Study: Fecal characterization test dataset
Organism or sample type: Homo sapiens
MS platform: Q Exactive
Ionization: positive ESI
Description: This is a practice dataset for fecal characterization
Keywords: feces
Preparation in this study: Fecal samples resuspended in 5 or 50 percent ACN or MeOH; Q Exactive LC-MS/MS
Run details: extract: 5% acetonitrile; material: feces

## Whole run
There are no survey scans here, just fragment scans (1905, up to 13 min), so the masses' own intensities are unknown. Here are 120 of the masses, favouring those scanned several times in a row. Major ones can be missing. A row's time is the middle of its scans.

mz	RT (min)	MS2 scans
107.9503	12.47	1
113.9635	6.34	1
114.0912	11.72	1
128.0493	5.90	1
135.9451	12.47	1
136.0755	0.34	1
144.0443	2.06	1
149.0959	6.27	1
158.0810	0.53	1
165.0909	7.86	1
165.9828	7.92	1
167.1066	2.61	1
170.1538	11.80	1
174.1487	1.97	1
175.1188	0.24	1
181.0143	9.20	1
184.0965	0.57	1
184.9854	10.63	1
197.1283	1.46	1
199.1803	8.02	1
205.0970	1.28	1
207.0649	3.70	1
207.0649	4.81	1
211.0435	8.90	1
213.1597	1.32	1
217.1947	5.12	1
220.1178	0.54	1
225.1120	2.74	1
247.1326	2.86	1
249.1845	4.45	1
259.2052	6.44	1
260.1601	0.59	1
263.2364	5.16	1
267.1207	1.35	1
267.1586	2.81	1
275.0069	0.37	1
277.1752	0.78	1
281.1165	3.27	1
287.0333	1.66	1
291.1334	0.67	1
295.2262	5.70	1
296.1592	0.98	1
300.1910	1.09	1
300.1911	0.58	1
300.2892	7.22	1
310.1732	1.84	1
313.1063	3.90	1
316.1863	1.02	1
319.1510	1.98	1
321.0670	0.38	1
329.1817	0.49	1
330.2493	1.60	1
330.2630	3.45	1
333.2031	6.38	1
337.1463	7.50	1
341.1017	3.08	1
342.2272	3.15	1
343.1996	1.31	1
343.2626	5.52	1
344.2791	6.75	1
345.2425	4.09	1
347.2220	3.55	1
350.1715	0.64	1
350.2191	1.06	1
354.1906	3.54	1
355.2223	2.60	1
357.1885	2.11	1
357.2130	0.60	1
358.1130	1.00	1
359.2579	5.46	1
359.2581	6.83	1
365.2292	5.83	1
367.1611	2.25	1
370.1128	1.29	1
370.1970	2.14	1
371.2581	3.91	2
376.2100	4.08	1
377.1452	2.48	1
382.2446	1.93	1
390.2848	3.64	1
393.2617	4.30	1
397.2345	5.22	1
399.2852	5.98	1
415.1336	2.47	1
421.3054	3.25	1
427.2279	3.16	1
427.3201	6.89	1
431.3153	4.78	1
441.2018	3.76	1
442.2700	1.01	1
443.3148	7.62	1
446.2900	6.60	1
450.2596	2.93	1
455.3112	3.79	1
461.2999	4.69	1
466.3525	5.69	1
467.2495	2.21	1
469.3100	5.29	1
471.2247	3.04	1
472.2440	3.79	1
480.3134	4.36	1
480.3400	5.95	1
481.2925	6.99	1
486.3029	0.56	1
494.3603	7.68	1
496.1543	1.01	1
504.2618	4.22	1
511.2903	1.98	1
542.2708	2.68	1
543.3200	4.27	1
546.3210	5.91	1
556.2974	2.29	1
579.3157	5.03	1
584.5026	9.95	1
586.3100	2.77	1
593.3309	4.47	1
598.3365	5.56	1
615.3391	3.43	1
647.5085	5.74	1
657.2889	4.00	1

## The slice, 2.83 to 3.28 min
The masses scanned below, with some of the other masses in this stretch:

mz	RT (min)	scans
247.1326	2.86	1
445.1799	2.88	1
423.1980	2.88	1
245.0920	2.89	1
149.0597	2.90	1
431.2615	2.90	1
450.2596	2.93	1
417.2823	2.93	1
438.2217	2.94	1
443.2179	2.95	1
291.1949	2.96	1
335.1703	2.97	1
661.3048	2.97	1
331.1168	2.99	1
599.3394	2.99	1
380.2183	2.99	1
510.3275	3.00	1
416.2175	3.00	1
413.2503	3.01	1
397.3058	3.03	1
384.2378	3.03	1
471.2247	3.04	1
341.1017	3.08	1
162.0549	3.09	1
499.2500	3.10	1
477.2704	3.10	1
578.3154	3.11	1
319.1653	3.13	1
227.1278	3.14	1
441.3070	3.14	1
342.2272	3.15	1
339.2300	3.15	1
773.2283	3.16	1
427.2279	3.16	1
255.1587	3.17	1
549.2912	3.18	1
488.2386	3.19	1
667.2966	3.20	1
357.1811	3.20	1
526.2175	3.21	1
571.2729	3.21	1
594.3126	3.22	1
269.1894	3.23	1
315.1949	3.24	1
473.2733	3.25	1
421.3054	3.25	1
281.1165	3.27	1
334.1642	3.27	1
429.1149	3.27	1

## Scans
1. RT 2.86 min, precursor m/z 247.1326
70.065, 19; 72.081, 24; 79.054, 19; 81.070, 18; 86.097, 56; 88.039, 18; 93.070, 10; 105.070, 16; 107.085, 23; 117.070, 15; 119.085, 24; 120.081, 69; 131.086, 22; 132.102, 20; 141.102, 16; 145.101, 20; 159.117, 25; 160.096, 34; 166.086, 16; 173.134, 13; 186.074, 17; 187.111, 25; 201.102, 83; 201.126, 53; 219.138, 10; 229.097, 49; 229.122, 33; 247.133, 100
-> Losses from the precursor: H2O to 229.122, CO to 219.138, C2H4O2 to 187.111. Fragments with one fitting formula: 159.117 C12H15+, 145.101 C11H13+, 141.102 C7H13N2O+, 131.086 C10H11+, 119.085 C9H11+, 117.070 C9H9+, 107.085 C8H11+, 105.070 C8H9+, 93.070 C7H9+, 86.097 C5H12N+, 81.070 C6H9+, 79.054 C6H7+, 72.081 C4H10N+, 70.065 C4H8N+. Formula: undetermined. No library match.

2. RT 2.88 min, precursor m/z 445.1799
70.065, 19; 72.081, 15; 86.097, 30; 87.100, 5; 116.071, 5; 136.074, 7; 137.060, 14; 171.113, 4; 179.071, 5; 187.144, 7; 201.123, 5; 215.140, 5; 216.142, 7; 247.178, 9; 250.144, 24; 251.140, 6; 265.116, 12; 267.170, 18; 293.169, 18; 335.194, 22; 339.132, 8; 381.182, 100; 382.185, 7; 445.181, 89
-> Ion C18H34N2NaO5S2+, likely [M+Na]+ of C18H34N2O5S2; structure open. Confidence 0.75. Likely class: Carboxylic acids and derivatives. Another ion of the same compound would help confirm this.
Peaks: 445.181 = C18H34N2NaO5S2+ (precursor) | 381.182 = C17H30N2NaO4S+ loss of CH4OS | 335.194 = C16H28N2NaO4+ | 293.169 = C16H25N2OS+ | 267.170 = C14H23N2O3+ | 265.116 = C11H18N2NaO4+ | 247.178 = C13H24N2NaO+ | 216.142 = C11H22NOS+ | 201.123 = C9H17N2O3+ | 187.144 = C9H19N2O2+ | 179.071 = C10H11O3+ | 171.113 = C8H15N2O2+ | 137.060 = C8H9O2+ | 136.074 = C6H11NNaO+ | 116.071 = C5H10NO2+ | 86.097 = C5H12N+ | 72.081 = C4H10N+ | 70.065 = C4H8N+

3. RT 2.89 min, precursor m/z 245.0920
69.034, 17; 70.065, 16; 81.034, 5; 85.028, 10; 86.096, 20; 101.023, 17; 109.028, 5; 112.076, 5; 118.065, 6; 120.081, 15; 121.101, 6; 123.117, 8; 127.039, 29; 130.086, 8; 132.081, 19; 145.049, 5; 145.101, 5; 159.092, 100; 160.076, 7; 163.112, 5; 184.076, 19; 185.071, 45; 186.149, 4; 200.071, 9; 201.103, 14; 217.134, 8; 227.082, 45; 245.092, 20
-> Ion formula probably C13H13N2O3+. A better scan would help confirm this. Confidence 0.90.
Peaks: 245.092 = C13H13N2O3+ (precursor) | 227.082 = C13H11N2O2+ loss of H2O | 201.103 = C12H13N2O+ loss of CO2 | 200.071 = C12H10NO2+ loss of CH3NO | 185.071 = C11H9N2O+ loss of C2H4O2 | 184.076 = C12H10NO+ loss of CH3NO2 | 160.076 = C10H10NO+ loss of C3H3NO2 | 159.092 = C10H11N2+ loss of C3H2O3 | 145.101 = C11H13+ loss of C2N2O3 | 132.081 = C9H10N+ | 127.039 = C6H7O3+ | 120.081 = C8H10N+ | 118.065 = C8H8N+ | 109.028 = C6H5O2+ | 101.023 = C4H5O3+ | 85.028 = C4H5O2+ | 81.034 = C5H5O+ | 70.065 = C4H8N+ | 69.034 = C4H5O+

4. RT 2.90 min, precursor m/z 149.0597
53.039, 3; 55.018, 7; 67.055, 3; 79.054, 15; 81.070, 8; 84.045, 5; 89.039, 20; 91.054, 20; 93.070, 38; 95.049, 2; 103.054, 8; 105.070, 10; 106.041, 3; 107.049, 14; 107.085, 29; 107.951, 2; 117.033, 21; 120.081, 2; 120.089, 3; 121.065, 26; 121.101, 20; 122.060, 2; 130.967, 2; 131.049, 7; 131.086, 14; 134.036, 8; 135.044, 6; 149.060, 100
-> Ion formula probably C9H9O2+. Confidence 0.88.
Peaks: 149.060 = C9H9O2+ (precursor) | 135.044 = C8H7O2+ loss of CH2 | 134.036 = C8H6O2+• | 131.049 = C9H7O+ loss of H2O | 121.065 = C8H9O+ loss of CO | 117.033 = C8H5O+ loss of CH4O | 107.049 = C7H7O+ loss of C2H2O | 105.070 = C8H9+ loss of CO2 | 103.054 = C8H7+ loss of CH2O2 | 95.049 = C6H7O+ loss of C3H2O | 93.070 = C7H9+ loss of C2O2 | 91.054 = C7H7+ loss of C2H2O2 | 89.039 = C7H5+ loss of C2H4O2 | 79.054 = C6H7+ loss of C3H2O2 | 67.055 = C5H7+ loss of C4H2O2 | 55.018 = C3H3O+ loss of C6H6O | 53.039 = C4H5+ loss of C5H4O2

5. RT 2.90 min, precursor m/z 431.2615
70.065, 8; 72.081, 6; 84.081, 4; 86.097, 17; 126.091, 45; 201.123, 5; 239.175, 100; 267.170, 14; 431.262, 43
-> Fragments with one fitting formula: 126.091 C7H12NO+, 86.097 C5H12N+, 72.081 C4H10N+, 70.065 C4H8N+. Formula: undetermined. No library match.

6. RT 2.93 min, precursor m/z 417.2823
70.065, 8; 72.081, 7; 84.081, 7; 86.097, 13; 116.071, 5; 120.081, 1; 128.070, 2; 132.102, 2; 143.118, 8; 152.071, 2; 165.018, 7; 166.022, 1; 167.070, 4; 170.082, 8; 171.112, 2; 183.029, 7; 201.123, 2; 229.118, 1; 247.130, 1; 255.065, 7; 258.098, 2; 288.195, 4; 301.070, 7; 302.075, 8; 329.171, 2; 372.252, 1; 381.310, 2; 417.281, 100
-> Fragments with one fitting formula: 152.071 C8H10NO2+, 143.118 C7H15N2O+, 132.102 C6H14NO2+, 120.081 C8H10N+, 116.071 C5H10NO2+, 86.097 C5H12N+, 84.081 C5H10N+, 72.081 C4H10N+, 70.065 C4H8N+. Formula: undetermined. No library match.

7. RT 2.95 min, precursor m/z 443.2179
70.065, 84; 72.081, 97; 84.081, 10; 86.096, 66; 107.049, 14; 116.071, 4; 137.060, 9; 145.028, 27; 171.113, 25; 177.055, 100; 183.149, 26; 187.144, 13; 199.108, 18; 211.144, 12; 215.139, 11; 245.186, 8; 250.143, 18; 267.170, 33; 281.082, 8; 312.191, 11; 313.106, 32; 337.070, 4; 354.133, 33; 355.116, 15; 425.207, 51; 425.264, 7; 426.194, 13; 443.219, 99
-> The ion is C24H31N2O6+. A better scan would help confirm this. Confidence 0.95.
Peaks: 443.219 = C24H31N2O6+ (precursor) | 425.207 = C24H29N2O5+ loss of H2O | 354.133 = C20H20NO5+ loss of C4H11NO | 313.106 = C18H17O5+ | 281.082 = C17H13O4+ | 267.170 = C14H23N2O3+ | 250.143 = C14H20NO3+ | 245.186 = C12H25N2O3+ | 215.139 = C10H19N2O3+ | 211.144 = C11H19N2O2+ | 199.108 = C9H15N2O3+ | 187.144 = C9H19N2O2+ | 183.149 = C10H19N2O+ | 177.055 = C10H9O3+ | 171.113 = C8H15N2O2+ | 145.028 = C9H5O2+ | 137.060 = C8H9O2+ | 116.071 = C5H10NO2+ | 107.049 = C7H7O+ | 86.096 = C5H12N+ | 84.081 = C5H10N+ | 72.081 = C4H10N+ | 70.065 = C4H8N+

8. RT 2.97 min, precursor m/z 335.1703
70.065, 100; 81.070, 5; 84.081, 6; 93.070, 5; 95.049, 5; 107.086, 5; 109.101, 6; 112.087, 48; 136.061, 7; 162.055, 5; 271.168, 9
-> Ion formula probably C16H23N4O4+. Confidence 0.66.
Peaks: 162.055 = C9H8NO2+ | 112.087 = C5H10N3+ | 109.101 = C8H13+ | 107.086 = C8H11+ | 95.049 = C6H7O+ | 93.070 = C7H9+ | 84.081 = C5H10N+ | 81.070 = C6H9+ | 70.065 = C4H8N+

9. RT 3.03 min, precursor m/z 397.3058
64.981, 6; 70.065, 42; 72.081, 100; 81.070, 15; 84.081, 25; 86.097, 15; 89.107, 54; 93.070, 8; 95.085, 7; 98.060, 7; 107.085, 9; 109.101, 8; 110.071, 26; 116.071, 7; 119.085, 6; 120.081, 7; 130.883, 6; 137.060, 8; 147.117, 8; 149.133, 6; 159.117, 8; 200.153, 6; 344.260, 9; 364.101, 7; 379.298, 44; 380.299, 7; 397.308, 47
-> Ion C22H41N2O4+, likely [M+H]+ of C22H40N2O4; structure open. Confidence 0.85.
Peaks: 397.308 = C22H41N2O4+ (precursor) | 159.117 = C12H15+ | 149.133 = C11H17+ | 147.117 = C11H15+ | 137.060 = C8H9O2+ | 120.081 = C8H10N+ | 119.085 = C9H11+ | 116.071 = C5H10NO2+ | 109.101 = C8H13+ | 107.085 = C8H11+ | 98.060 = C5H8NO+ | 95.085 = C7H11+ | 93.070 = C7H9+ | 89.107 = C4H13N2+ | 86.097 = C5H12N+ | 84.081 = C5H10N+ | 81.070 = C6H9+ | 72.081 = C4H10N+ | 70.065 = C4H8N+

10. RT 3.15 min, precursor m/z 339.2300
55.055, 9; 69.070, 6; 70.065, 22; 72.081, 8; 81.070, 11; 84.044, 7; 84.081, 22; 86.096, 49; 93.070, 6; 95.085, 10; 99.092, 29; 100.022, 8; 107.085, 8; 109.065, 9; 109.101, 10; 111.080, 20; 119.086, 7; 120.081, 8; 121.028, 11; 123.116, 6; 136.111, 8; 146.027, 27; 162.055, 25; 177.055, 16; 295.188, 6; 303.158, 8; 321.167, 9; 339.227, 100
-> Fragments with one fitting formula: 123.116 C9H15+, 120.081 C8H10N+, 119.086 C9H11+, 111.080 C7H11O+, 109.101 C8H13+, 109.065 C7H9O+, 107.085 C8H11+, 99.092 C5H11N2+, 95.085 C7H11+, 93.070 C7H9+, 86.096 C5H12N+, 84.081 C5H10N+, 84.044 C4H6NO+, 81.070 C6H9+, 72.081 C4H10N+, 70.065 C4H8N+, 69.070 C5H9+, 55.055 C4H7+. Formula: undetermined. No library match.

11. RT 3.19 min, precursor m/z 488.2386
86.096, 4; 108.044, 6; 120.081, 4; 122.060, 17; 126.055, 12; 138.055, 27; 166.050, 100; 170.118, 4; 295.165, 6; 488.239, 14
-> Formula candidates: C25H34N3O7+, score 0.57. Assuming C25H34N3O7+: assigned product ions: 295.165 C15H23N2O4+, 170.118 C9H16NO2+, 166.050 C8H8NO3+, 138.055 C7H8NO2+, 126.055 C6H8NO2+, 122.060 C7H8NO+, 120.081 C8H10N+, 108.044 C6H6NO+, 86.096 C5H12N+. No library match.

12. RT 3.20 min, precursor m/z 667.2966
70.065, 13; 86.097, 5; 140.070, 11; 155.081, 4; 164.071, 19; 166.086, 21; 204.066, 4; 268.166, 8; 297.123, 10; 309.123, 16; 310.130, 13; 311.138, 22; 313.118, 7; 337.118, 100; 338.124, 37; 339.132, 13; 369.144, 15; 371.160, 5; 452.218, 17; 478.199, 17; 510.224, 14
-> Ion formula probably C34H43N4O10+. Confidence 0.72.
Peaks: 510.224 = C27H32N3O7+ | 452.218 = C25H30N3O5+ | 371.160 = C20H23N2O5+ | 369.144 = C20H21N2O5+ | 339.132 = C16H21NO7+• | 337.118 = C19H17N2O4+ | 313.118 = C17H17N2O4+ | 311.138 = C18H19N2O3+ | 310.130 = C18H18N2O3+• | 309.123 = C18H17N2O3+ | 297.123 = C17H17N2O3+ | 268.166 = C13H22N3O3+ | 204.066 = C11H10NO3+ | 166.086 = C9H12NO2+ | 164.071 = C9H10NO2+ | 155.081 = C7H11N2O2+ | 140.070 = C7H10NO2+ | 86.097 = C5H12N+ | 70.065 = C4H8N+

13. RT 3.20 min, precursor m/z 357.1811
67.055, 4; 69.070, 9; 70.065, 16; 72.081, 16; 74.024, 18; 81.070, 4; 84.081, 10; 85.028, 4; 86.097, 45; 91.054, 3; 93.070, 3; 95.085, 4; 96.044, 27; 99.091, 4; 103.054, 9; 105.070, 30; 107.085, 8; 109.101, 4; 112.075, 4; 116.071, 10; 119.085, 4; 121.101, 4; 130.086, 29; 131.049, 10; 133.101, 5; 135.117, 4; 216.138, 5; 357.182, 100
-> Formula candidates: C20H25N2O4+, score 0.78. Top candidate: [M+H]+ of C20H24N2O4. Assuming C20H25N2O4+: fragments: 216.138 C14H18NO+, 135.117 C10H15+, 133.101 C10H13+, 131.049 C9H7O+, 130.086 C6H12NO2+, 121.101 C9H13+, 119.085 C9H11+, 116.071 C5H10NO2+, 112.075 C6H10NO+, 109.101 C8H13+, 107.085 C8H11+, 105.070 C8H9+, 103.054 C8H7+, 99.091 C5H11N2+, 96.044 C5H6NO+, 95.085 C7H11+, 93.070 C7H9+, 91.054 C7H7+, 86.097 C5H12N+, 85.028 C4H5O2+, 84.081 C5H10N+, 81.070 C6H9+, 74.024 C2H4NO2+, 72.081 C4H10N+, 70.065 C4H8N+, 69.070 C5H9+, 67.055 C5H7+. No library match.

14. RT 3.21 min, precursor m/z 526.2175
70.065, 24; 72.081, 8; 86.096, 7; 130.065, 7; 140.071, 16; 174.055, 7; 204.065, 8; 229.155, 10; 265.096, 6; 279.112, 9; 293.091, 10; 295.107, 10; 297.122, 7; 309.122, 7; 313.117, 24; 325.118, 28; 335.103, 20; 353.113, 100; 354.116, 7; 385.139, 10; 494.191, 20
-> Ion formula probably C27H32N3O8+. Confidence 0.53.
Peaks: 494.191 = C26H28N3O7+ loss of CH4O | 385.139 = C20H21N2O6+ | 353.113 = C19H17N2O5+ | 335.103 = C19H15N2O4+ | 325.118 = C18H17N2O4+ | 313.117 = C17H17N2O4+ | 309.122 = C18H17N2O3+ | 295.107 = C17H15N2O3+ | 293.091 = C17H13N2O3+ | 279.112 = C17H15N2O2+ | 265.096 = C16H13N2O2+ | 229.155 = C11H21N2O3+ | 204.065 = C11H10NO3+ | 174.055 = C10H8NO2+ | 140.071 = C7H10NO2+ | 130.065 = C9H8N+ | 86.096 = C5H12N+ | 72.081 = C4H10N+ | 70.065 = C4H8N+

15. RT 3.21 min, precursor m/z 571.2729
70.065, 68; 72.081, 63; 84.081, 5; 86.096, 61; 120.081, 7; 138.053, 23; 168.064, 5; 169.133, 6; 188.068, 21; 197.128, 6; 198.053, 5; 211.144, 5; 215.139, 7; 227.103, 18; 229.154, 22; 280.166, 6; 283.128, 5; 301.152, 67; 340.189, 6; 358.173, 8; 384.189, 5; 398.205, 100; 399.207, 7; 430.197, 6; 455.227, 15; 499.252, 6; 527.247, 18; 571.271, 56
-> Ion formula probably C27H40N4NaO8+. Another ion of the same compound would help confirm this. Confidence 0.70.
Peaks: 571.271 = C27H40N4NaO8+ (precursor) | 527.247 = C25H36N4NaO7+ loss of C2H4O | 499.252 = C24H36N4NaO6+ loss of C3H4O2 | 430.197 = C22H28N3O6+ | 398.205 = C20H29N3NaO4+ | 384.189 = C19H27N3NaO4+ | 358.173 = C17H25N3NaO4+ | 340.189 = C19H27NNaO3+ | 301.152 = C15H22N2NaO3+ | 283.128 = C13H19N2O5+ | 280.166 = C14H22N3O3+ | 229.154 = C11H21N2O3+ | 227.103 = C10H15N2O4+ | 215.139 = C10H19N2O3+ | 211.144 = C11H19N2O2+ | 198.053 = C10H9NNaO2+ | 197.128 = C10H17N2O2+ | 188.068 = C9H11NNaO2+ | 169.133 = C9H17N2O+ | 168.064 = C6H11NNaO3+ | 138.053 = C5H9NNaO2+ | 120.081 = C8H10N+ | 86.096 = C5H12N+ | 84.081 = C5H10N+ | 72.081 = C4H10N+ | 70.065 = C4H8N+

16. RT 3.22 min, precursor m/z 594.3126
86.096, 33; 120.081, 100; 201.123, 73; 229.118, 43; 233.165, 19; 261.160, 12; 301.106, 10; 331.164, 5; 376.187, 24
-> [M+H]+ of C28H43N5O9; a weak lead is CC(C)CC(NC(=O)C(NC(=O)C(N)CCC(=O)O)C(C)C)C(=O)NC(Cc1ccccc1)C(=O)NC(CO)C(=O)O or something close to it. Confidence 0.53. Likely class: Polypeptides.
Peaks: 376.187 = C19H26N3O5+ | 301.106 = C17H17O5+ | 261.160 = C15H21N2O2+ | 233.165 = C14H21N2O+ | 229.118 = C10H17N2O4+ | 201.123 = C9H17N2O3+ | 120.081 = C8H10N+ | 86.096 = C5H12N+

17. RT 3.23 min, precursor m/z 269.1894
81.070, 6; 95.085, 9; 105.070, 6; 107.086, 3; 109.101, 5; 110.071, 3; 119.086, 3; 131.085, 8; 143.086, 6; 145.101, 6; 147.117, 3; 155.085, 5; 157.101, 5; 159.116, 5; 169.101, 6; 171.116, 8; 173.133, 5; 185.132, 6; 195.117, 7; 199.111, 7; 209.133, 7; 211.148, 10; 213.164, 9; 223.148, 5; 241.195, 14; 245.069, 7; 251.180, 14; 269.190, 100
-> Losses from the precursor: H2O to 251.180, CO to 241.195, C2H6O to 223.148. Fragments with one fitting formula: 173.133 C13H17+, 171.116 C13H15+, 169.101 C13H13+, 159.116 C12H15+, 157.101 C12H13+, 155.085 C12H11+, 147.117 C11H15+, 145.101 C11H13+, 143.086 C11H11+, 131.085 C10H11+, 119.086 C9H11+, 109.101 C8H13+, 107.086 C8H11+, 105.070 C8H9+, 95.085 C7H11+, 81.070 C6H9+. Formula: undetermined. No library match.

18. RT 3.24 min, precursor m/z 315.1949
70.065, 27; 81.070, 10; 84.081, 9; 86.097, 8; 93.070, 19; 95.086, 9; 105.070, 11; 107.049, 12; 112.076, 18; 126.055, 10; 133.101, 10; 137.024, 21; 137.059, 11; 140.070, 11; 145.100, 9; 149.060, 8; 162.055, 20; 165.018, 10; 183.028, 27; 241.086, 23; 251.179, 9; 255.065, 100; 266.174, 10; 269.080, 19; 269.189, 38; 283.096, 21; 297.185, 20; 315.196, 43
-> Losses from the precursor: H2O to 297.185, CH2O2 to 269.189. Fragments with one fitting formula: 133.101 C10H13+, 112.076 C6H10NO+, 107.049 C7H7O+, 105.070 C8H9+, 95.086 C7H11+, 93.070 C7H9+, 86.097 C5H12N+, 84.081 C5H10N+, 81.070 C6H9+, 70.065 C4H8N+. Formula: undetermined. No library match.

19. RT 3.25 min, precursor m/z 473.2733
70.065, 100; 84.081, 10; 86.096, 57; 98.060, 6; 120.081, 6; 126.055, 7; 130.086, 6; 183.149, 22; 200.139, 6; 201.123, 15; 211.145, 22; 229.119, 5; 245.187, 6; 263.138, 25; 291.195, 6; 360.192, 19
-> Ion C25H37N4O5+, likely [M+H]+ of C25H36N4O5; structure open. Confidence 0.98. Likely class: Polypeptides.
Peaks: 360.192 = C19H26N3O4+ | 291.195 = C18H27O3+ | 263.138 = C14H19N2O3+ | 245.187 = C12H25N2O3+ | 229.119 = C10H17N2O4+ | 211.145 = C11H19N2O2+ | 201.123 = C9H17N2O3+ | 200.139 = C9H18N3O2+ | 183.149 = C10H19N2O+ | 130.086 = C6H12NO2+ | 126.055 = C6H8NO2+ | 120.081 = C8H10N+ | 98.060 = C5H8NO+ | 86.096 = C5H12N+ | 84.081 = C5H10N+ | 70.065 = C4H8N+
Chance of each structure for C25H36N4O5 [M+H]+: CCC(C)C(N)C(=O)N1CCCC1C(=O)N1CCCC1C(=O)NC(Cc1ccccc1)C(=O)O (in silico): 0.12 | CC(C)CC(N)C(=O)N1CCCC1C(=O)N1CCCC1C(=O)NC(Cc1ccccc1)C(=O)O (in silico): 0.06 | other: 0.82

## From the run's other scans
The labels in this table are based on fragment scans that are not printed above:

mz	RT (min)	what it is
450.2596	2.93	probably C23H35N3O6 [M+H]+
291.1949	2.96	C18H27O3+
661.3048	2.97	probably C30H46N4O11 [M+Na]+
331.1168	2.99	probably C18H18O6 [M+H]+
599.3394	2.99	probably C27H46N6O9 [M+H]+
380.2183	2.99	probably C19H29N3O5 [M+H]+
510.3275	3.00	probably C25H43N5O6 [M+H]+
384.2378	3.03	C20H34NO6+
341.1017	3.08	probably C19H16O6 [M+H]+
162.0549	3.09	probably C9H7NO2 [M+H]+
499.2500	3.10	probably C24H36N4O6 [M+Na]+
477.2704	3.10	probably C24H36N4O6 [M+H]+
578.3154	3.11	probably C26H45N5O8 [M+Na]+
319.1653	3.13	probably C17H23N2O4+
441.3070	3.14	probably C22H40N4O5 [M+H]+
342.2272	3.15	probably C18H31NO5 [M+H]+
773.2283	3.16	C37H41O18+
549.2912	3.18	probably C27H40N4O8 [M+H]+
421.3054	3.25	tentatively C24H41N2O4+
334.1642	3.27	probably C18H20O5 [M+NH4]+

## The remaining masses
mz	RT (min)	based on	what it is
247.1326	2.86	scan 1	unknown
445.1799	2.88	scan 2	probably C18H34N2O5S2 [M+Na]+
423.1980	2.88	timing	probably [M+H]+ of the molecule that gives 445.1799 (C18H34N2O5S2)
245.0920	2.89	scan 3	tentatively C13H13N2O3+
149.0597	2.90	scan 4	tentatively C9H9O2+
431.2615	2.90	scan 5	unknown
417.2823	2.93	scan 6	unknown
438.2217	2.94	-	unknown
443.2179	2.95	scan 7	probably C24H31N2O6+
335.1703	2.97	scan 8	tentatively C16H23N4O4+
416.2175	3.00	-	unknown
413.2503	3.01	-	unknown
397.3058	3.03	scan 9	probably C22H40N2O4 [M+H]+
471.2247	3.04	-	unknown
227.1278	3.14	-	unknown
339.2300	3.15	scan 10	unknown
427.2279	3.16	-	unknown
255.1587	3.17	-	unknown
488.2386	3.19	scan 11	unknown
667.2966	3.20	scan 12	tentatively C34H43N4O10+
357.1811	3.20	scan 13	unknown
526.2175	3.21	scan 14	tentatively C27H32N3O8+
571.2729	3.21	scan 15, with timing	probably [M+Na]+ of the molecule that gives 549.2912 (C27H40N4O8)
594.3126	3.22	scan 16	tentatively CC(C)CC(NC(=O)C(NC(=O)C(N)CCC(=O)O)C(C)C)C(=O)NC(Cc1ccccc1)C(=O)NC(CO)C(=O)O or an isomer, C28H43N5O9 [M+H]+
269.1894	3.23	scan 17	unknown
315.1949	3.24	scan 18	unknown
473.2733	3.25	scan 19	probably C25H36N4O5 [M+H]+
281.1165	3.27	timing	probably [M+H-2H2O]+ of the molecule that gives 334.1642 (C18H20O5)
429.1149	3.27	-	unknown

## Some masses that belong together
- At 2.88 min, 2 masses probably come from one molecule, C18H34N2O5S2: 445.1799 [M+Na]+ and 423.1980 [M+H]+.
- At 3.18 min, 2 masses probably come from one molecule, C27H40N4O8: 549.2912 [M+H]+ and 571.2729 [M+Na]+.
- At 3.27 min, 2 masses probably come from one molecule, C18H20O5: 334.1642 [M+NH4]+ and 281.1165 [M+H-2H2O]+.